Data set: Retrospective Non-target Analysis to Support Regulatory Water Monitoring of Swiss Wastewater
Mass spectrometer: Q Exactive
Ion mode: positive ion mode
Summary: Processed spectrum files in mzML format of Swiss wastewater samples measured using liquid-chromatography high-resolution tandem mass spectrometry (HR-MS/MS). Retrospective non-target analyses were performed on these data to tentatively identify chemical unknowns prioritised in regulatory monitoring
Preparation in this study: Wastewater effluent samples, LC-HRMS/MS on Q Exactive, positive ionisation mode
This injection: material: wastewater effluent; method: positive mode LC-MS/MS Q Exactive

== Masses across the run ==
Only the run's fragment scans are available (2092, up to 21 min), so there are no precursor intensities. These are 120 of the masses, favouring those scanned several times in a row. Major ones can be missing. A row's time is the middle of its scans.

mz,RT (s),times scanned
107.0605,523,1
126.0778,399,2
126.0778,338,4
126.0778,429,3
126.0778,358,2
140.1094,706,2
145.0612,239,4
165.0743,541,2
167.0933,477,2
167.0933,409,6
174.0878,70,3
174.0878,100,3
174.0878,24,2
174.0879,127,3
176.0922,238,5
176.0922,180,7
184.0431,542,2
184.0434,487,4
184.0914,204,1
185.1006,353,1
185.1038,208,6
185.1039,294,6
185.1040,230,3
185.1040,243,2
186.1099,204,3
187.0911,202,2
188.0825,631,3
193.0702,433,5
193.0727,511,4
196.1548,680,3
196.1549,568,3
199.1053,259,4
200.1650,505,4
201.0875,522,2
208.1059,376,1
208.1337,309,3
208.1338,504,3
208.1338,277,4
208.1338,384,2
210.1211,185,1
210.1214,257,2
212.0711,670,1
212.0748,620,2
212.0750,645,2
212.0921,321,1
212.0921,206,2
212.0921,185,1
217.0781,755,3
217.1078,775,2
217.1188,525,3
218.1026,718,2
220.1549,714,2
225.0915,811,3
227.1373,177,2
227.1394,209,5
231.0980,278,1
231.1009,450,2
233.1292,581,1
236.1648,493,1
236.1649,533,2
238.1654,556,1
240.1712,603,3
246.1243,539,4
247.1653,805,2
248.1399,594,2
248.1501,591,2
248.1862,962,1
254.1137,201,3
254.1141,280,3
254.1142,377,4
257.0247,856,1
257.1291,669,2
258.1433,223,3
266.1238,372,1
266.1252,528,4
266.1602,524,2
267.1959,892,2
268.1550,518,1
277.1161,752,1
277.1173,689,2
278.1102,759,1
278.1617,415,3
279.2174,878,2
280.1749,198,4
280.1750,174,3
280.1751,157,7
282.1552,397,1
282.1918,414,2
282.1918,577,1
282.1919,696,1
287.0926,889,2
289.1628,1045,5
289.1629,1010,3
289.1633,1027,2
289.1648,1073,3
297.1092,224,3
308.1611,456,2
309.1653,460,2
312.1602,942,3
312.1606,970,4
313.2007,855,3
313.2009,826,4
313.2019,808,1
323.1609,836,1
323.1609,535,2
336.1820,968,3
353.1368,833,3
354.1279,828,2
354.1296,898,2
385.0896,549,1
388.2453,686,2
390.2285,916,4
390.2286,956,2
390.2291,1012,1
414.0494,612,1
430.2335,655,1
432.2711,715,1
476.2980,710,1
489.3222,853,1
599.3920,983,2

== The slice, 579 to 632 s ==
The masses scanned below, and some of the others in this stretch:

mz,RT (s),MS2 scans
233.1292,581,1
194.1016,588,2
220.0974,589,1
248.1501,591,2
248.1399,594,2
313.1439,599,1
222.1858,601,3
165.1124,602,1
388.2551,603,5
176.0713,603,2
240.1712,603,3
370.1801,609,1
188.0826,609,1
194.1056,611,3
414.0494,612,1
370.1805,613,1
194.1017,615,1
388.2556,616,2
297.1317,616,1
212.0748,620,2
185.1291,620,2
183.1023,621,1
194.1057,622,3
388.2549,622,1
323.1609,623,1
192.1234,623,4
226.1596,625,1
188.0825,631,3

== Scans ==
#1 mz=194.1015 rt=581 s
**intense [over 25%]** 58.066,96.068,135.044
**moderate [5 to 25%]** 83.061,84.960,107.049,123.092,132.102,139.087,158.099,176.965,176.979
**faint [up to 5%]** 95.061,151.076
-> Low-mass fragments fit 132.102 C6H14NO2+, 83.061 C4H7N2+, 58.066 C3H8N+.

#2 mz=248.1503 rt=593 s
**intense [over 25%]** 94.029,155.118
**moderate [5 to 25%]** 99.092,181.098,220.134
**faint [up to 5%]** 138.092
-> Low-mass fragments fit 155.118 C8H15N2O+, 99.092 C5H11N2+.

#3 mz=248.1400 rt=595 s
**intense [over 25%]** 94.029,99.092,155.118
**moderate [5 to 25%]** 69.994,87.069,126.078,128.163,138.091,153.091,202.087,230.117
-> Likely formula C13H17N3O2 ([M+H]+, ion C13H18N3O2+). Confidence 0.97.
Assigned peaks: 94.029 C5H4NO+; 99.092 C5H11N2+; 138.091 C8H12NO+; 153.091 C9H13O2+ loss of C4H5N3; 155.118 C8H15N2O+ loss of C5H3NO; 202.087 C12H12NO2+ loss of CH6N2

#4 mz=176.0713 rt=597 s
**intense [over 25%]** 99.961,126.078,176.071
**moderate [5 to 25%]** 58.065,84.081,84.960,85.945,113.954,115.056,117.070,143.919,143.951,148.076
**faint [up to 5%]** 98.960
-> Ion formula probably C10H10NO2+. This spectrum alone may not be enough to confirm it.

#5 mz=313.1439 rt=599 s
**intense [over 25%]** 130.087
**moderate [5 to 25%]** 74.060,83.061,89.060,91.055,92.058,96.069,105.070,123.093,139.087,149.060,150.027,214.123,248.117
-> Low-mass fragments fit 139.087 C7H11N2O+, 130.087 C6H12NO2+, 105.070 C8H9+, 91.055 C7H7+, 89.060 C4H9O2+, 83.061 C4H7N2+, 74.060 C3H8NO+.

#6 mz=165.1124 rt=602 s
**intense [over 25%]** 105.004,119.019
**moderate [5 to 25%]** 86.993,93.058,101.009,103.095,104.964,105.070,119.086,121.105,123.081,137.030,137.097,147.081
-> Unassigned.

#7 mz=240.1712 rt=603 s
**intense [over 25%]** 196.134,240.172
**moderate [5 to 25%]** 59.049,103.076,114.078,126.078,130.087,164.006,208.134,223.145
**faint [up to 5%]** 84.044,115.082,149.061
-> Composition C12H22N3O2+; not identified further. Confidence 0.96.
Assigned peaks: 59.049 C3H7O+; 84.044 C4H6NO+; 103.076 C5H11O2+; 130.087 C6H12NO2+; 196.134 C11H18NO2+ loss of CH4N2; 223.145 C12H19N2O2+ loss of NH3; 240.172 C12H22N3O2+ precursor

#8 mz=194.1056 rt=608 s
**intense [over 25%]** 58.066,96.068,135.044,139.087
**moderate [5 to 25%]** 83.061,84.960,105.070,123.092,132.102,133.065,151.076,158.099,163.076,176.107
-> Low-mass fragments fit 151.076 C9H11O2+, 139.087 C7H11N2O+, 123.092 C7H11N2+, 83.061 C4H7N2+, 58.066 C3H8N+.

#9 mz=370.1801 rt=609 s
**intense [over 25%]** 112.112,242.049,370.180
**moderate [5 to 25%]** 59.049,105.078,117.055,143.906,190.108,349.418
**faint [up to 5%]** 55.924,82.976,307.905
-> Likely Amisulpride, CCN1CCCC1CNC(=O)c1cc(S(=O)(=O)CC)c(N)cc1OC (C17H27N3O4S, [M+H]+). Confidence 0.88.
Assigned peaks: 59.049 C3H7O+; 112.112 C7H14N+; 117.055 C5H9O3+; 190.108 C8H16NO4+; 242.049 C10H12NO4S+; 370.180 C17H28N3O4S+ precursor
Structure candidates for C17H27N3O4S [M+H]+, most likely first: Amisulpride, CCN1CCCC1CNC(=O)c1cc(S(=O)(=O)CC)c(N)cc1OC 0.88; none of these 0.12

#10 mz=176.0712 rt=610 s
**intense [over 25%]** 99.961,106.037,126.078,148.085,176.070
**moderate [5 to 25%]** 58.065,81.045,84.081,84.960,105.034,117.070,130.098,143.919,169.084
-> Ion formula probably C10H10NO2+. This spectrum alone may not be enough to confirm it. Much of the strong signal is not assigned to this ion.

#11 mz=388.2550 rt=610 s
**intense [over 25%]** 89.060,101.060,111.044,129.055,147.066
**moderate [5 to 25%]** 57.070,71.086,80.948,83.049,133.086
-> Reads as magnesium adduct ion (MgC18H38NO6+). Confidence 0.58.

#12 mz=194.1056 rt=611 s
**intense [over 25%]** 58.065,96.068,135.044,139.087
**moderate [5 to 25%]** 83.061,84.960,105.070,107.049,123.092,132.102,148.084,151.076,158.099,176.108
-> Low-mass fragments fit 139.087 C7H11N2O+, 123.092 C7H11N2+, 83.061 C4H7N2+, 58.065 C3H8N+.

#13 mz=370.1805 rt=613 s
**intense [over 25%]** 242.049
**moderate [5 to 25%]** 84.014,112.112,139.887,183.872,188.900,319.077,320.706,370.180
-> Ion formula probably C17H28N3O4S+. Confidence 0.76.
Assigned peaks: 112.112 C7H14N+; 242.049 C10H12NO4S+; 370.180 C17H28N3O4S+ precursor

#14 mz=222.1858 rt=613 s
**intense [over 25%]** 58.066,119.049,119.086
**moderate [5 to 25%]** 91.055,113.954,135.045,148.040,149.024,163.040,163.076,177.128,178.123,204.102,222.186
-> Likely formula C14H23NO ([M+H]+, ion C14H24NO+). Confidence 0.75.
Assigned peaks: 58.066 C3H8N+; 91.055 C7H7+; 119.049 C8H7O+; 119.086 C9H11+; 177.128 C12H17O+ loss of C2H7N; 178.123 C11H16NO+ loss of C3H8; 222.186 C14H24NO+ precursor
Structure candidates for C14H23NO [M+H]+, most likely first: Tapentadol, CCC(c1cccc(O)c1)C(C)CN(C)C 0.15; none of these 0.85

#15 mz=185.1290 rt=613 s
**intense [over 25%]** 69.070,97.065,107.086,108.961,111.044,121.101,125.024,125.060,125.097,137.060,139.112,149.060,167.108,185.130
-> Ion formula probably C9H17N2O2+. This spectrum alone may not be enough to confirm it.

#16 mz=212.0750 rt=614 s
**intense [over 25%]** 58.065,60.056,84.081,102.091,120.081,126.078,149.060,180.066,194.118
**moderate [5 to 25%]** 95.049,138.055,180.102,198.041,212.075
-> Low-mass fragments fit 138.055 C7H8NO2+, 120.081 C8H10N+, 95.049 C6H7O+, 84.081 C5H10N+, 58.065 C3H8N+.

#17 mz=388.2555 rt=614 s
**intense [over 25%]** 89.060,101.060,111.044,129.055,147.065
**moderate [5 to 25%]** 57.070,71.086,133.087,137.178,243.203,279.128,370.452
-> Reads as magnesium adduct ion (MgC18H38NO6+). Confidence 0.58.

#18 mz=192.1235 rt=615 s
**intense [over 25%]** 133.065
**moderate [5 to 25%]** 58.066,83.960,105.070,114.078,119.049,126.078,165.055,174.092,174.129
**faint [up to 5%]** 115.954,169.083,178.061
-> Ion formula probably C8H18NO4+. This spectrum alone may not be enough to confirm it.

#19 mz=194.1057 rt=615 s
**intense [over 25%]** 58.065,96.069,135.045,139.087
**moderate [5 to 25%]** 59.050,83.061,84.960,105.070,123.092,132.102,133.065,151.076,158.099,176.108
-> Low-mass fragments fit 151.076 C9H11O2+, 139.087 C7H11N2O+, 133.065 C9H9O+, 123.092 C7H11N2+, 83.061 C4H7N2+, 59.050 C3H7O+, 58.065 C3H8N+.

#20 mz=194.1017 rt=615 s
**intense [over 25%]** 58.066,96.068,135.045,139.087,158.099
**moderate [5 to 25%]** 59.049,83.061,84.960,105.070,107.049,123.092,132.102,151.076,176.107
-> Low-mass fragments fit 132.102 C6H14NO2+, 105.070 C8H9+, 83.061 C4H7N2+, 59.049 C3H7O+, 58.066 C3H8N+.

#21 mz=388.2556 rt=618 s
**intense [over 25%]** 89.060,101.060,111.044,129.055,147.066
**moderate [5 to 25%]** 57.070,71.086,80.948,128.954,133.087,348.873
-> Reads as magnesium adduct ion (MgC18H38NO6+). Confidence 0.58.

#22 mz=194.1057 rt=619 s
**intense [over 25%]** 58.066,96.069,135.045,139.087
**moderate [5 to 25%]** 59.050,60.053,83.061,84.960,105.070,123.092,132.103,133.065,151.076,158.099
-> Low-mass fragments fit 151.076 C9H11O2+, 139.087 C7H11N2O+, 123.092 C7H11N2+, 83.061 C4H7N2+, 59.050 C3H7O+, 58.066 C3H8N+.

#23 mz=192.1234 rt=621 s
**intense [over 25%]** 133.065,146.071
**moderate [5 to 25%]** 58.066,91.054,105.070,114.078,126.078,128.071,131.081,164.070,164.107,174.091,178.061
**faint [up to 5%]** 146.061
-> Ion formula probably C8H18NO4+. This spectrum alone may not be enough to confirm it.

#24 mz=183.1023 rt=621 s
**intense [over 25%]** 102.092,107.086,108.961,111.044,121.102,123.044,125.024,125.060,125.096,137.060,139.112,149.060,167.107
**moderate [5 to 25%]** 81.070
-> Likely formula C10H14O3 ([M+H]+, ion C10H15O3+). Confidence 0.77.
Assigned peaks: 81.070 C6H9+; 107.086 C8H11+ loss of C2H4O3; 111.044 C6H7O2+ loss of C4H8O; 121.102 C9H13+ loss of CH2O3; 123.044 C7H7O2+ loss of C3H8O; 125.024 C6H5O3+ loss of C4H10; 125.060 C7H9O2+ loss of C3H6O; 125.096 C8H13O+ loss of C2H2O2; 137.060 C8H9O2+ loss of C2H6O; 139.112 C9H15O+ loss of CO2; 149.060 C9H9O2+

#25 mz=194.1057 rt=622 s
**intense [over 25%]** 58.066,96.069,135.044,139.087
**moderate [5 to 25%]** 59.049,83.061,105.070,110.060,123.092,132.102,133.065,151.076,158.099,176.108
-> Low-mass fragments fit 151.076 C9H11O2+, 139.087 C7H11N2O+, 123.092 C7H11N2+, 83.061 C4H7N2+, 59.049 C3H7O+, 58.066 C3H8N+.

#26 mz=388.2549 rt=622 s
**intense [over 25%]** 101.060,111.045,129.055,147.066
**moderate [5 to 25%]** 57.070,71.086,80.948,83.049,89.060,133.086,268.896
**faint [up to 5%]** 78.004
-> Reads as magnesium adduct ion (MgC18H38NO6+). Confidence 0.58.

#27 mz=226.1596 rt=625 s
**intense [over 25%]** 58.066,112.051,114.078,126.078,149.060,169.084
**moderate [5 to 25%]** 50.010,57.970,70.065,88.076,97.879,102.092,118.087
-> Low-mass fragments fit 70.065 C4H8N+.

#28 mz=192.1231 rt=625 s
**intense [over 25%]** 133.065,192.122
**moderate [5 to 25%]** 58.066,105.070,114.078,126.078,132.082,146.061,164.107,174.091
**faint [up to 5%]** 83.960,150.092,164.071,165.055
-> Low-mass fragments fit 58.066 C3H8N+.

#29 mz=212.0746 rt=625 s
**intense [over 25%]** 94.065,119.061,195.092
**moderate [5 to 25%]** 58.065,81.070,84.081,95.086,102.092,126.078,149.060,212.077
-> Low-mass fragments fit 95.086 C7H11+, 94.065 C6H8N+, 84.081 C5H10N+, 81.070 C6H9+, 58.065 C3H8N+.

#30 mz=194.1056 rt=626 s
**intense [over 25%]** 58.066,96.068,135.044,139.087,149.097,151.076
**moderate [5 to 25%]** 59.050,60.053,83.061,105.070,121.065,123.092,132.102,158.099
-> Low-mass fragments fit 149.097 C10H13O+, 139.087 C7H11N2O+, 123.092 C7H11N2+, 121.065 C8H9O+, 83.061 C4H7N2+, 59.050 C3H7O+, 58.066 C3H8N+.

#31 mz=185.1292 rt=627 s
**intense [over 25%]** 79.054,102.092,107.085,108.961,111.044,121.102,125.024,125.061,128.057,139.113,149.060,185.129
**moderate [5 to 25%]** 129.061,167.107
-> Ion formula probably C9H17N2O2+. This spectrum alone may not be enough to confirm it.

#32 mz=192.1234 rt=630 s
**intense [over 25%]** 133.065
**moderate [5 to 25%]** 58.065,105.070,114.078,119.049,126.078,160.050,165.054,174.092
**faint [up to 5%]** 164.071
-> Ion formula probably C8H18NO4+. This spectrum alone may not be enough to confirm it.

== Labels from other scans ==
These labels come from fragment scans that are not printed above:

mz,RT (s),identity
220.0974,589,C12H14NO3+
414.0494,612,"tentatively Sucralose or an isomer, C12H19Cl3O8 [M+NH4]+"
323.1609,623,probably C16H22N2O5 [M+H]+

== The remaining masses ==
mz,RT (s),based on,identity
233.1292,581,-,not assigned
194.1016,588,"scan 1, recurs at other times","not assigned (perhaps background, or a peak's tail)"
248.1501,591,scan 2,not assigned
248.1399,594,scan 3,probably C13H17N3O2 [M+H]+
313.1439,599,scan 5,not assigned
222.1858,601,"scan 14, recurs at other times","probably C14H23NO [M+H]+ (perhaps background, or a peak's tail)"
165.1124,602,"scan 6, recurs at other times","not assigned (perhaps background, or a peak's tail)"
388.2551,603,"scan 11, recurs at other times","probably a magnesium adduct ion (perhaps background, or a peak's tail)"
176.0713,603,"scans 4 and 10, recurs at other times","tentatively C10H10NO2+ (perhaps background, or a peak's tail)"
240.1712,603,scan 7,C12H22N3O2+
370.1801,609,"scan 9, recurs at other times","likely Amisulpride, C17H27N3O4S [M+H]+ (perhaps background, or a peak's tail)"
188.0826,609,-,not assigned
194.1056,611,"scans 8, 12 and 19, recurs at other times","not assigned (perhaps background, or a peak's tail)"
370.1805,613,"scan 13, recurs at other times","tentatively C17H28N3O4S+ (perhaps background, or a peak's tail)"
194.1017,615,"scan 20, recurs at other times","not assigned (perhaps background, or a peak's tail)"
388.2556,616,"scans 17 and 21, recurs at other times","probably a magnesium adduct ion (perhaps background, or a peak's tail)"
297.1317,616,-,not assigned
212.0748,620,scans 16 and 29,not assigned
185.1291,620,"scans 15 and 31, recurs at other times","tentatively C9H17N2O2+ (perhaps background, or a peak's tail)"
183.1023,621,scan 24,probably C10H14O3 [M+H]+
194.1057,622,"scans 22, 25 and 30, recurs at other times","not assigned (perhaps background, or a peak's tail)"
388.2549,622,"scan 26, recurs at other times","probably a magnesium adduct ion (perhaps background, or a peak's tail)"
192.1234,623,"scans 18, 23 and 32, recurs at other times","tentatively C8H18NO4+ (perhaps background, or a peak's tail)"
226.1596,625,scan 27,not assigned
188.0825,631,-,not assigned